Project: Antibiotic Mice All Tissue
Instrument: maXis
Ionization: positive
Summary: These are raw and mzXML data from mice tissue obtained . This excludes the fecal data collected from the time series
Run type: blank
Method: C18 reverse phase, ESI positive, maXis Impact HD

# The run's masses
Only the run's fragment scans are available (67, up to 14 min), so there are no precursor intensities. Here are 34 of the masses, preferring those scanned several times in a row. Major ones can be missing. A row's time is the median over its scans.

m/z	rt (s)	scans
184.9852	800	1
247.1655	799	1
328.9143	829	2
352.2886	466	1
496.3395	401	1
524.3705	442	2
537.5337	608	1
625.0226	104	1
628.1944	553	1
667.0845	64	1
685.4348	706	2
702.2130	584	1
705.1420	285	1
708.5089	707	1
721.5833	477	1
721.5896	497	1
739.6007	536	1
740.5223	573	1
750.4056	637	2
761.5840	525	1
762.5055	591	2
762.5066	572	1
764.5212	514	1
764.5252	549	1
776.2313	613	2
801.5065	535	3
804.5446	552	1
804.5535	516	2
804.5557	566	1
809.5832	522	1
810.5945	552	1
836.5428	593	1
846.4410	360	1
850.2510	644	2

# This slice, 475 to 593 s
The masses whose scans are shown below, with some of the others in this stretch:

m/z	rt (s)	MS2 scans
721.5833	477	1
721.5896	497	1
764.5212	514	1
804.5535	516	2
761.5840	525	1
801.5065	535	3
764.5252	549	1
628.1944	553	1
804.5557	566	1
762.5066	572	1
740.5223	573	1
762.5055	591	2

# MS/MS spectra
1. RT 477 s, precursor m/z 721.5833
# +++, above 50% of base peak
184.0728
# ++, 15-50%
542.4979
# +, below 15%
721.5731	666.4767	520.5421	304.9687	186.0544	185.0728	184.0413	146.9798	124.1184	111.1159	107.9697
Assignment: Tentatively the lipid PC O-31:1 (C39H78NO7P, [M+NH4]+). (p = 0.52).
Assigned peaks:
  184.0728 C5H15NO4P+
  520.5421 C35H70NO+

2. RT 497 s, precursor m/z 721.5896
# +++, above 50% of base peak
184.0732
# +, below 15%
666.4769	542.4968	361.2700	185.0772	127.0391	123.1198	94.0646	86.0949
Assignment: Tentatively the lipid PC O-31:1 (C39H78NO7P, [M+NH4]+). (p = 0.52).
Assigned peaks:
  94.0646 C6H8N+
  127.0391 C6H7O3+
  184.0732 C5H15NO4P+

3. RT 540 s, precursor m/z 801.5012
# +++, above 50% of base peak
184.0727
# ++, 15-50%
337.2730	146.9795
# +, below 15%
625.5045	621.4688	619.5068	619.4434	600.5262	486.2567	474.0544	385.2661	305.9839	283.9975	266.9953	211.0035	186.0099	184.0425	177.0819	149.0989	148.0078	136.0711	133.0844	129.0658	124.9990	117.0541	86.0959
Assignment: Small ions: 117.0541 C5H9O3+, 86.0959 C5H12N+.

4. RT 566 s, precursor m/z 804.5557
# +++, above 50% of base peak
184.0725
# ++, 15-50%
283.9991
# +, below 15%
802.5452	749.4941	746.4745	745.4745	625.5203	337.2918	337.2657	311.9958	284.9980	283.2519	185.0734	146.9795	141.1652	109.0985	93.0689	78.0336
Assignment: Ion C46H79NO8P+, likely [M+H]+ of C46H78NO8P; structure open. (p = 0.76). Class: Glycerophospholipids.
Assigned peaks:
  78.0336 C5H4N+
  93.0689 C7H9+
  184.0725 C5H15NO4P+
  746.4745 C42H69NO8P+ (loss of C4H10)

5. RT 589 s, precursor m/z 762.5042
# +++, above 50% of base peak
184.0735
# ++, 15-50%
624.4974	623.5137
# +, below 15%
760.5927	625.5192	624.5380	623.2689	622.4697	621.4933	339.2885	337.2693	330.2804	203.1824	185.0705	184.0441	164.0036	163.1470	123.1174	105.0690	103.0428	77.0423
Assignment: Tentative composition C43H73NO8P+. (p = 0.73).
Assigned peaks:
  105.0690 C8H9+
  123.1174 C9H15+
  163.1470 C12H19+
  184.0735 C5H15NO4P+
  330.2804 C22H36NO+
  339.2885 C21H39O3+
  625.5192 C41H69O4+

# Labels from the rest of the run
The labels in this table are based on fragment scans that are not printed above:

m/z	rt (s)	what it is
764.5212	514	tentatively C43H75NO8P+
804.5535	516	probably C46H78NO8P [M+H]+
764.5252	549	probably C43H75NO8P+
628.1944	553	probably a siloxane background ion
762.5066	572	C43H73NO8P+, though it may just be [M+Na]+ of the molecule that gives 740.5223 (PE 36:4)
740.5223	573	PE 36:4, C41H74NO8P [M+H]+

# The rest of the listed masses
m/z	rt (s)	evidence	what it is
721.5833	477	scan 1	tentatively PC O-31:1, C39H78NO7P [M+NH4]+
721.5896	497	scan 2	tentatively PC O-31:1, C39H78NO7P [M+NH4]+
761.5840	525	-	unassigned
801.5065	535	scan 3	unassigned
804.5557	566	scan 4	probably C46H78NO8P [M+H]+
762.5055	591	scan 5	tentatively C43H73NO8P+